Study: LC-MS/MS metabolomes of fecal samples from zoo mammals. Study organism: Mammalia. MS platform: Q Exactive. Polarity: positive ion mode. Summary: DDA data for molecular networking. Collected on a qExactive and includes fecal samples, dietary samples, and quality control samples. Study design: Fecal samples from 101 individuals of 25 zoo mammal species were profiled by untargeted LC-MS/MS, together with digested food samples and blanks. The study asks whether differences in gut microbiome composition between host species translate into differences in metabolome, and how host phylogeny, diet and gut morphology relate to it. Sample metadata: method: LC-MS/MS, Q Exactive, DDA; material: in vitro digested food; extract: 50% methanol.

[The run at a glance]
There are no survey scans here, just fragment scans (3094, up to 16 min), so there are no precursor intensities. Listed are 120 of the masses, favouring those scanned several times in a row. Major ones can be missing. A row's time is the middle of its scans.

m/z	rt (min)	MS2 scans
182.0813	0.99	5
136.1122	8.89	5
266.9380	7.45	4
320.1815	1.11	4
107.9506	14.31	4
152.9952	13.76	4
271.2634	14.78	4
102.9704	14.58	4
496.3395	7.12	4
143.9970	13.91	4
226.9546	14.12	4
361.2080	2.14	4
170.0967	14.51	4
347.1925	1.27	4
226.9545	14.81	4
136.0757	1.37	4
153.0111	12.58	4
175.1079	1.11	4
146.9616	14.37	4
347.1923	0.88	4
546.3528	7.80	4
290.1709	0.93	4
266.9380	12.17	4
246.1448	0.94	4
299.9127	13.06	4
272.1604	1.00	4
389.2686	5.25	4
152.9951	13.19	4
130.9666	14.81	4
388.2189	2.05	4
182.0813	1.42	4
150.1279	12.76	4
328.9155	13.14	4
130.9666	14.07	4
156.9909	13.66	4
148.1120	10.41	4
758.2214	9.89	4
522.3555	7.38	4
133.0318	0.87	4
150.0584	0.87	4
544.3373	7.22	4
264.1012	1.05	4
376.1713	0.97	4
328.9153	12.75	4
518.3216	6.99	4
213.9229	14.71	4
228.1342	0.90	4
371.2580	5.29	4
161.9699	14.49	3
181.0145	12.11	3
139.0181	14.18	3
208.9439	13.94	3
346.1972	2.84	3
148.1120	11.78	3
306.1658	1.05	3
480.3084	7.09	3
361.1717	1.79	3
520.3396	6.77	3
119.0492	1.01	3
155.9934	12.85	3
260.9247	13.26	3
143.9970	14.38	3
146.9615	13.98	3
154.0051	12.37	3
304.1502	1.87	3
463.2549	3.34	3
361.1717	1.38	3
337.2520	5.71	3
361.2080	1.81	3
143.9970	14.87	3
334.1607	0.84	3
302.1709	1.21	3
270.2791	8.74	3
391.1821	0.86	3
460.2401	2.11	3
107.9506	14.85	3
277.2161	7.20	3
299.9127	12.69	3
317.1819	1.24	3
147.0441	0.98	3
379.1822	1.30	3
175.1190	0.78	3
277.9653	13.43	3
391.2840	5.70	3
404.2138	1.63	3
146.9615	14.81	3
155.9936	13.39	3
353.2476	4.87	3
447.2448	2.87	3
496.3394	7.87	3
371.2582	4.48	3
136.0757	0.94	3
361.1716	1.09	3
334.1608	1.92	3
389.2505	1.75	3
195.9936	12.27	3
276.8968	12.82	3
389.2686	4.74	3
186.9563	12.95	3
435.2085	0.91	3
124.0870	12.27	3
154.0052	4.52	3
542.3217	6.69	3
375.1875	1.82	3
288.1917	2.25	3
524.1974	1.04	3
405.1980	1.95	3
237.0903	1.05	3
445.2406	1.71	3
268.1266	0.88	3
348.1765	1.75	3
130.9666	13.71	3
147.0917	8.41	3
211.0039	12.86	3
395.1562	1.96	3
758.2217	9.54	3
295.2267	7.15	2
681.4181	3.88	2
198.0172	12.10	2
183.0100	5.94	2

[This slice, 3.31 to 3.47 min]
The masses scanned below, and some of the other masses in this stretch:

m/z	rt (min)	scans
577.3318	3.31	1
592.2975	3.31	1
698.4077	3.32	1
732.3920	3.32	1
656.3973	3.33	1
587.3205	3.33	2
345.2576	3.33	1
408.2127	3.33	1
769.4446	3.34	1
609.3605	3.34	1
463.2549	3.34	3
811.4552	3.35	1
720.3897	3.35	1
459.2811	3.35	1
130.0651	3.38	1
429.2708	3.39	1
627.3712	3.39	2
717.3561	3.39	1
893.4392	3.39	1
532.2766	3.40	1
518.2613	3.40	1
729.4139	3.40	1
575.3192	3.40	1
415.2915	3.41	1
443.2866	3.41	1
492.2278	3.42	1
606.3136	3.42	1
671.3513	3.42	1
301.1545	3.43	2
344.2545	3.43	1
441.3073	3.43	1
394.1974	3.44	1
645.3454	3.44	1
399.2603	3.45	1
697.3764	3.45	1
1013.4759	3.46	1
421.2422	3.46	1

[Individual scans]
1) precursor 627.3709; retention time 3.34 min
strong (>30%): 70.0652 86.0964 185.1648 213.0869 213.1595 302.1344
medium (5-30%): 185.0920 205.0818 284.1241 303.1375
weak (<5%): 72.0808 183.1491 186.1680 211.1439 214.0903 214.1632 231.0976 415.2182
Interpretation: C29H51N6O9+; most likely C29H50N6O9 as [M+H]+. No structure assigned. Class: Polypeptides.
Peak formulas, by exact mass:
- 415.2182: C18H31N4O7+
- 302.1344: C12H20N3O6+
- 284.1241: C12H18N3O5+
- 213.1595: C11H21N2O2+
- 213.0869: C9H13N2O4+
- 211.1439: C11H19N2O2+
- 205.0818: C7H13N2O5+
- 185.1648: C10H21N2O+
- 185.0920: C8H13N2O3+
- 86.0964: C5H12N+
- 72.0808: C4H10N+
- 70.0652: C4H8N+

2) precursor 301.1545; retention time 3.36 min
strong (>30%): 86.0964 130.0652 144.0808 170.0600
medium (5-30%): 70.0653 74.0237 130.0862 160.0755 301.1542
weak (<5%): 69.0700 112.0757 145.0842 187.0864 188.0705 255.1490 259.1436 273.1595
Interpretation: Composition C17H21N2O3+; not identified further.
Peak formulas, by exact mass:
- 301.1542: precursor
- 273.1595: C16H21N2O2+
- 170.0600: C11H8NO+
- 160.0755: C10H10NO+
- 144.0808: C10H10N+
- 130.0862: C6H12NO2+
- 130.0652: C9H8N+
- 112.0757: C6H10NO+
- 86.0964: C5H12N+
- 74.0237: C2H4NO2+
- 70.0653: C4H8N+

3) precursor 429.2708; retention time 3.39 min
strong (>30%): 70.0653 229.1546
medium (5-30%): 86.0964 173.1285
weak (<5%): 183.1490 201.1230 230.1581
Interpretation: C20H37N4O6+; most likely C20H36N4O6 as [M+H]+. No structure assigned.
Peak formulas, by exact mass:
- 229.1546: C11H21N2O3+
- 183.1490: C10H19N2O+
- 173.1285: C8H17N2O2+
- 86.0964: C5H12N+
- 70.0653: C4H8N+
Structure candidates for C20H36N4O6 [M+H]+, most likely first:
- CCC(C)C(NC(=O)C1CCCN1C(=O)C(NC(=O)C(N)C(C)O)C(C)C)C(=O)O (in silico) (9%)
- CC(C)CC(NC(=O)C1CCCN1C(=O)C(NC(=O)C(N)C(C)O)C(C)C)C(=O)O (in silico) (3%)
- not listed (88%)

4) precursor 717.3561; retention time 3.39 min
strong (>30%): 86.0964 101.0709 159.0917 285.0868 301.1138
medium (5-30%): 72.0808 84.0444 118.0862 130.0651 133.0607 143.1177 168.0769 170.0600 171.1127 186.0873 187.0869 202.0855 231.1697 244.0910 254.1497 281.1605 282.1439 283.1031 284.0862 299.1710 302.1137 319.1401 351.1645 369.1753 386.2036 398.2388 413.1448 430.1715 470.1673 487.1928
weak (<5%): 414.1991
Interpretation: C33H49N8O10+; most likely C33H48N8O10 as [M+H]+. No structure assigned.
Peak formulas, by exact mass:
- 487.1928: C22H27N6O7+
- 470.1673: C22H24N5O7+
- 414.1991: C17H28N5O7+
- 386.2036: C16H28N5O6+
- 369.1753: C15H29O10+
- 351.1645: C15H27O9+
- 319.1401: C15H19N4O4+
- 302.1137: C15H16N3O4+
- 299.1710: C13H23N4O4+
- 285.0868: C15H13N2O4+
- 284.0862: C9H12N6O5+•
- 282.1439: C13H20N3O4+
- 281.1605: C13H21N4O3+
- 254.1497: C12H20N3O3+
- 231.1697: C11H23N2O3+
- 202.0855: C12H12NO2+
- 187.0869: C11H11N2O+
- 186.0873: C7H12N3O3+
- 171.1127: C8H15N2O2+
- 170.0600: C11H8NO+
- 168.0769: C7H10N3O2+
- 159.0917: C10H11N2+
- 143.1177: C7H15N2O+
- 133.0607: C4H9N2O3+
- 130.0651: C9H8N+
- 118.0862: C5H12NO2+
- 101.0709: C4H9N2O+
- 86.0964: C5H12N+
- 84.0444: C4H6NO+
- 72.0808: C4H10N+
Structure candidates for C33H48N8O10 [M+H]+, most likely first:
- CC(C)CC(NC(=O)CNC(=O)C(CCC(N)=O)NC(=O)C(CC(=O)O)NC(=O)C(N)Cc1c[nH]c2ccccc12)C(=O)NC(C(=O)O)C(C)C (in silico) (12%)
- not listed (88%)

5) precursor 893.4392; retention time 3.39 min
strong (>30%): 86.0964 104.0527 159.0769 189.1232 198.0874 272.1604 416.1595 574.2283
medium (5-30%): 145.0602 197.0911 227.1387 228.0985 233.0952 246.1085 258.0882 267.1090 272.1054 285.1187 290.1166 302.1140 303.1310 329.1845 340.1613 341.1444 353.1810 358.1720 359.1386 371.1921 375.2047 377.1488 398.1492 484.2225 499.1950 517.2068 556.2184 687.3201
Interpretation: C44H61N8O12+; most likely C22H30N4O6 as [2M+H]+. No structure assigned. This ion alone may not settle the call.
Peak formulas, by exact mass:
- 499.1950: C27H31O9+
- 484.2225: C29H30N3O4+
- 416.1595: C24H22N3O4+
- 398.1492: C24H20N3O3+
- 377.1488: C22H21N2O4+
- 375.2047: C20H23N8+
- 359.1386: C22H19N2O3+
- 358.1720: C14H24N5O6+
- 340.1613: C14H22N5O5+
- 303.1310: C12H15N8O2+
- 290.1166: C19H16NO2+
- 272.1604: C12H22N3O4+
- 272.1054: C17H12N4+•
- 267.1090: C11H15N4O4+
- 246.1085: C9H16N3O5+
- 227.1387: C11H19N2O3+
- 198.0874: C8H12N3O3+
- 189.1232: C8H17N2O3+
- 159.0769: C6H11N2O3+
- 145.0602: C5H9N2O3+
- 86.0964: C5H12N+

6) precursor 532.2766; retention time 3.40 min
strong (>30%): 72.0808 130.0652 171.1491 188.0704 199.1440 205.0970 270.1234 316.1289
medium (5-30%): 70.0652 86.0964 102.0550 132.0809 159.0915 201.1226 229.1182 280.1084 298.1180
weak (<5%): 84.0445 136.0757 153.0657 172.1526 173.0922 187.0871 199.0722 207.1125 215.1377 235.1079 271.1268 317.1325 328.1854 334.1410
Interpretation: C26H38N5O7+; most likely C26H37N5O7 as [M+H]+. No structure assigned.
Peak formulas, by exact mass:
- 316.1289: C16H18N3O4+
- 298.1180: C16H16N3O3+
- 280.1084: C16H14N3O2+
- 270.1234: C15H16N3O2+
- 229.1182: C10H17N2O4+
- 205.0970: C11H13N2O2+
- 201.1226: C9H17N2O3+
- 199.1440: C10H19N2O2+
- 188.0704: C11H10NO2+
- 171.1491: C9H19N2O+
- 159.0915: C10H11N2+
- 136.0757: C8H10NO+
- 132.0809: C9H10N+
- 130.0652: C9H8N+
- 102.0550: C4H8NO2+
- 86.0964: C5H12N+
- 72.0808: C4H10N+
- 70.0652: C4H8N+
Structure candidates for C26H37N5O7 [M+H]+, most likely first:
- CC(C)C(N)C(=O)NC(C(=O)NC(CCC(=O)O)C(=O)NC(Cc1c[nH]c2ccccc12)C(=O)O)C(C)C (in silico) (19%)
- not listed (81%)

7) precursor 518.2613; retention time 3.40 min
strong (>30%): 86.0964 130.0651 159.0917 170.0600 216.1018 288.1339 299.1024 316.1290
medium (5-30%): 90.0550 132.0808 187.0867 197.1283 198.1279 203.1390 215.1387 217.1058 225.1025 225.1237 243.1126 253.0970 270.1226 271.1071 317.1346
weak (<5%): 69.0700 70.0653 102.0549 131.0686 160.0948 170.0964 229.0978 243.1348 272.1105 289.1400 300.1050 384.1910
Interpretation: C25H36N5O7+; most likely C25H35N5O7 as [M+H]+. No structure assigned. Class: Polypeptides.
Peak formulas, by exact mass:
- 316.1290: C16H18N3O4+
- 299.1024: C16H15N2O4+
- 288.1339: C15H18N3O3+
- 271.1071: C15H15N2O3+
- 253.0970: C15H13N2O2+
- 243.1126: C14H15N2O2+
- 225.1237: C11H17N2O3+
- 225.1025: C14H13N2O+
- 216.1018: C13H14NO2+
- 215.1387: C10H19N2O3+
- 203.1390: C9H19N2O3+
- 198.1279: C14H16N+
- 197.1283: C10H17N2O2+
- 187.0867: C11H11N2O+
- 170.0600: C11H8NO+
- 159.0917: C10H11N2+
- 132.0808: C9H10N+
- 130.0651: C9H8N+
- 90.0550: C3H8NO2+
- 86.0964: C5H12N+
Structure candidates for C25H35N5O7 [M+H]+, most likely first:
- CC(C)CC(NC(=O)C(CCC(=O)O)NC(=O)C(N)Cc1c[nH]c2ccccc12)C(=O)NC(C)C(=O)O (in silico) (7%)
- CCC(C)C(NC(=O)C(CCC(=O)O)NC(=O)C(N)Cc1c[nH]c2ccccc12)C(=O)NC(C)C(=O)O (in silico) (3%)
- not listed (90%)

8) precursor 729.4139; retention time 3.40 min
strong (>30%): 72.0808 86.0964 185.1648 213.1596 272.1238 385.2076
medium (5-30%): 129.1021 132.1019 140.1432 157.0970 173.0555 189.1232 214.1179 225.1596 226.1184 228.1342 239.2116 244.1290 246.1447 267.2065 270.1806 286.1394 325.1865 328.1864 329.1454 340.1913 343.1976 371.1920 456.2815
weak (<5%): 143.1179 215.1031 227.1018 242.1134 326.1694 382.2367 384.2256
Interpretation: Small ions: 173.0555 C6H9N2O4+, 157.0970 C7H13N2O2+, 140.1432 C9H18N+, 132.1019 C6H14NO2+, 129.1021 C6H13N2O+, 86.0964 C5H12N+, 72.0808 C4H10N+. Formula: undetermined. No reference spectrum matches.

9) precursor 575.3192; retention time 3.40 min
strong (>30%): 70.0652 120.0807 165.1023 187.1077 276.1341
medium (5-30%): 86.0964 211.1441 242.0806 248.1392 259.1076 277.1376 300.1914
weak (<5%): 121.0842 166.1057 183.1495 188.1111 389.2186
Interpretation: Tentative composition C28H43N6O7+. This ion alone may not settle the call.
Peak formulas, by exact mass:
- 389.2186: C20H29N4O4+
- 300.1914: C14H26N3O4+
- 276.1341: C14H18N3O3+
- 259.1076: C14H15N2O3+
- 248.1392: C13H18N3O2+
- 242.0806: C14H12NO3+
- 211.1441: C11H19N2O2+
- 187.1077: C8H15N2O3+
- 183.1495: C10H19N2O+
- 165.1023: C9H13N2O+
- 120.0807: C8H10N+
- 86.0964: C5H12N+
- 70.0652: C4H8N+

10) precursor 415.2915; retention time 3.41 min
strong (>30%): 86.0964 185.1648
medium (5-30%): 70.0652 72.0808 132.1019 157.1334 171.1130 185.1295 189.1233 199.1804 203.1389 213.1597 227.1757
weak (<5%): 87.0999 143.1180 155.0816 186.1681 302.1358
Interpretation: C20H39N4O5+; most likely C20H38N4O5 as [M+H]+. No structure assigned.
Peak formulas, by exact mass:
- 227.1757: C12H23N2O2+
- 213.1597: C11H21N2O2+
- 203.1389: C9H19N2O3+
- 199.1804: C11H23N2O+
- 189.1233: C8H17N2O3+
- 185.1648: C10H21N2O+
- 171.1130: C8H15N2O2+
- 157.1334: C8H17N2O+
- 132.1019: C6H14NO2+
- 86.0964: C5H12N+
- 72.0808: C4H10N+
- 70.0652: C4H8N+

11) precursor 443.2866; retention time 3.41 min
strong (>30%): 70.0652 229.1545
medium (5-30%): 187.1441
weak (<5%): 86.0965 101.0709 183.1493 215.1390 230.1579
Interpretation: C21H39N4O6+; most likely C21H38N4O6 as [M+H]+. No structure assigned.
Peak formulas, by exact mass:
- 229.1545: C11H21N2O3+
- 187.1441: C9H19N2O2+
- 183.1493: C10H19N2O+
- 70.0652: C4H8N+

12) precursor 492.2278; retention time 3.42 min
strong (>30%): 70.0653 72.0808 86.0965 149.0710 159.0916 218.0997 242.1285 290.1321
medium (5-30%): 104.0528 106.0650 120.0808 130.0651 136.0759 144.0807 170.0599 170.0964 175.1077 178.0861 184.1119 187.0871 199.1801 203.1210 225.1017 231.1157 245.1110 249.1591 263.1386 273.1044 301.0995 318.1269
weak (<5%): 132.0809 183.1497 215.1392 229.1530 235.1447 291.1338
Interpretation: Tentative composition C23H34N5O5S+.
Peak formulas, by exact mass:
- 318.1269: C16H20N3O2S+
- 290.1321: C15H20N3OS+
- 263.1386: C14H19N2O3+
- 249.1591: C14H21N2O2+
- 245.1110: C14H17N2S+
- 235.1447: C13H19N2O2+
- 231.1157: C10H19N2O2S+
- 218.0997: C13H16NS+
- 215.1392: C10H19N2O3+
- 203.1210: C9H19N2OS+
- 199.1801: C11H23N2O+
- 187.0871: C11H11N2O+
- 184.1119: C13H14N+
- 183.1497: C10H19N2O+
- 178.0861: C10H12NO2+
- 175.1077: C7H15N2O3+
- 170.0964: C12H12N+
- 159.0916: C10H11N2+
- 149.0710: C8H9N2O+
- 144.0807: C10H10N+
- 136.0759: C8H10NO+
- 132.0809: C9H10N+
- 130.0651: C9H8N+
- 120.0808: C8H10N+
- 106.0650: C7H8N+
- 104.0528: C4H10NS+
- 86.0965: C5H12N+
- 72.0808: C4H10N+
- 70.0653: C4H8N+

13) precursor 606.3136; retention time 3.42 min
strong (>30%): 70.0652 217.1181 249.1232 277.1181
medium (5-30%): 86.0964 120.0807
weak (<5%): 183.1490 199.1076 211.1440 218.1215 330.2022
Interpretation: Tentative composition C29H44N5O9+.
Peak formulas, by exact mass:
- 330.2022: C15H28N3O5+
- 277.1181: C14H17N2O4+
- 249.1232: C13H17N2O3+
- 217.1181: C9H17N2O4+
- 211.1440: C11H19N2O2+
- 199.1076: C9H15N2O3+
- 120.0807: C8H10N+
- 86.0964: C5H12N+
- 70.0652: C4H8N+

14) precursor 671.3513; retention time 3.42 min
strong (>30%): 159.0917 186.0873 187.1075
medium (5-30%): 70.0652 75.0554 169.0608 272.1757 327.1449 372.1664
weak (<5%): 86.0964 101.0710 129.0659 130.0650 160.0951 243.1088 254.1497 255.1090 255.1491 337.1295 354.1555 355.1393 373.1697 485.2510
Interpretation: C32H47N8O8+; most likely C32H46N8O8 as [M+H]+. No structure assigned.
Peak formulas, by exact mass:
- 372.1664: C18H22N5O4+
- 327.1449: C17H19N4O3+
- 272.1757: C16H22N3O+
- 255.1090: C10H15N4O4+
- 254.1497: C12H20N3O3+
- 187.1075: C8H15N2O3+
- 186.0873: C7H12N3O3+
- 169.0608: C7H9N2O3+
- 159.0917: C10H11N2+
- 75.0554: C2H7N2O+
- 70.0652: C4H8N+

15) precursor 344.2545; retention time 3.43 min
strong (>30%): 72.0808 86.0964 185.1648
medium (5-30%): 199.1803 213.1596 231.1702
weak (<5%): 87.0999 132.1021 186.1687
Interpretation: C17H34N3O4+; most likely C17H33N3O4 as [M+H]+. No structure assigned. Class: Polypeptides.
Peak formulas, by exact mass:
- 231.1702: C11H23N2O3+
- 213.1596: C11H21N2O2+
- 199.1803: C11H23N2O+
- 185.1648: C10H21N2O+
- 86.0964: C5H12N+
- 72.0808: C4H10N+
Structure candidates for C17H33N3O4 [M+H]+, most likely first:
- Val-Ile-Ile, CCC(C)C(NC(=O)C(NC(=O)C(N)C(C)C)C(C)CC)C(=O)O (6%)
- Val-Ile-Leu, CCC(C)C(NC(=O)C(N)C(C)C)C(=O)NC(CC(C)C)C(=O)O (4%)
- Val-Leu-Ile, CCC(C)C(NC(=O)C(CC(C)C)NC(=O)C(N)C(C)C)C(=O)O (3%)
- not listed (87%)

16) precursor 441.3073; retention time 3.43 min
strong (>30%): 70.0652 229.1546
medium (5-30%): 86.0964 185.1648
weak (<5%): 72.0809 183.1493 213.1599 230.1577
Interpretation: C22H41N4O5+; most likely C22H40N4O5 as [M+H]+. No structure assigned.
Peak formulas, by exact mass:
- 229.1546: C11H21N2O3+
- 185.1648: C10H21N2O+
- 86.0964: C5H12N+
- 70.0652: C4H8N+
Structure candidates for C22H40N4O5 [M+H]+, most likely first:
- CCC(C)C(N)C(=O)NC(C(=O)N1CCCC1C(=O)NC(C(=O)O)C(C)CC)C(C)C (in silico) (13%)
- not listed (87%)

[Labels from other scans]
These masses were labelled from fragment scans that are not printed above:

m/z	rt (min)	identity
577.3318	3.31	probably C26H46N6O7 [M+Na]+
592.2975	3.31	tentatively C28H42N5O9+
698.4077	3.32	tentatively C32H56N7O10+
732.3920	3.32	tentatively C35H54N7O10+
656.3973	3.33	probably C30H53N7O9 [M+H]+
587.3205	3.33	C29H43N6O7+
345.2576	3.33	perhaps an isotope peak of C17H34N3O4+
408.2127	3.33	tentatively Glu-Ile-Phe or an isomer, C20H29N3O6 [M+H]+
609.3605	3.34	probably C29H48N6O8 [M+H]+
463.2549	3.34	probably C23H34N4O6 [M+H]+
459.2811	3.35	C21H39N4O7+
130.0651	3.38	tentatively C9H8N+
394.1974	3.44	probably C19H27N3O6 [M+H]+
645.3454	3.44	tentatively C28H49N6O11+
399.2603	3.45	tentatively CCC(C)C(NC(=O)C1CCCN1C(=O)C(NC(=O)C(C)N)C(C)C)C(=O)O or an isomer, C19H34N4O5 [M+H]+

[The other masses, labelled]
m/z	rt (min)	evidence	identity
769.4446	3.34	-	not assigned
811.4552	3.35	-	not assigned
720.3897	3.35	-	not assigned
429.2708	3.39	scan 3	probably C20H36N4O6 [M+H]+
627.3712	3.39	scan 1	probably C29H50N6O9 [M+H]+
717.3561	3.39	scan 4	probably C33H48N8O10 [M+H]+
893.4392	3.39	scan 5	probably C22H30N4O6 [2M+H]+
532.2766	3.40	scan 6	probably C26H37N5O7 [M+H]+
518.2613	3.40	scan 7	probably C25H35N5O7 [M+H]+
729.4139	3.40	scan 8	not assigned
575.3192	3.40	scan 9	tentatively C28H43N6O7+
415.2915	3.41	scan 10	probably C20H38N4O5 [M+H]+
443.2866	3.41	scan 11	probably C21H38N4O6 [M+H]+
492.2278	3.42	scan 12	tentatively C23H34N5O5S+
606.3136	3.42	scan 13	tentatively C29H44N5O9+
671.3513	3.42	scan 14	probably C32H46N8O8 [M+H]+
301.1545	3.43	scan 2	C17H21N2O3+
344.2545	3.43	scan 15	probably C17H33N3O4 [M+H]+
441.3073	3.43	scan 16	probably C22H40N4O5 [M+H]+
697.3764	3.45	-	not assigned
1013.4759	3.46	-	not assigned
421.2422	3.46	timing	probably [M+Na]+ of the molecule that gives 399.2603 (C19H34N4O5)

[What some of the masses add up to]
- At 3.45 min, 2 masses probably come from one molecule, tentatively CCC(C)C(NC(=O)C1CCCN1C(=O)C(NC(=O)C(C)N)C(C)C)C(=O)O or an isomer (C19H34N4O5): 399.2603 [M+H]+ and 421.2422 [M+Na]+.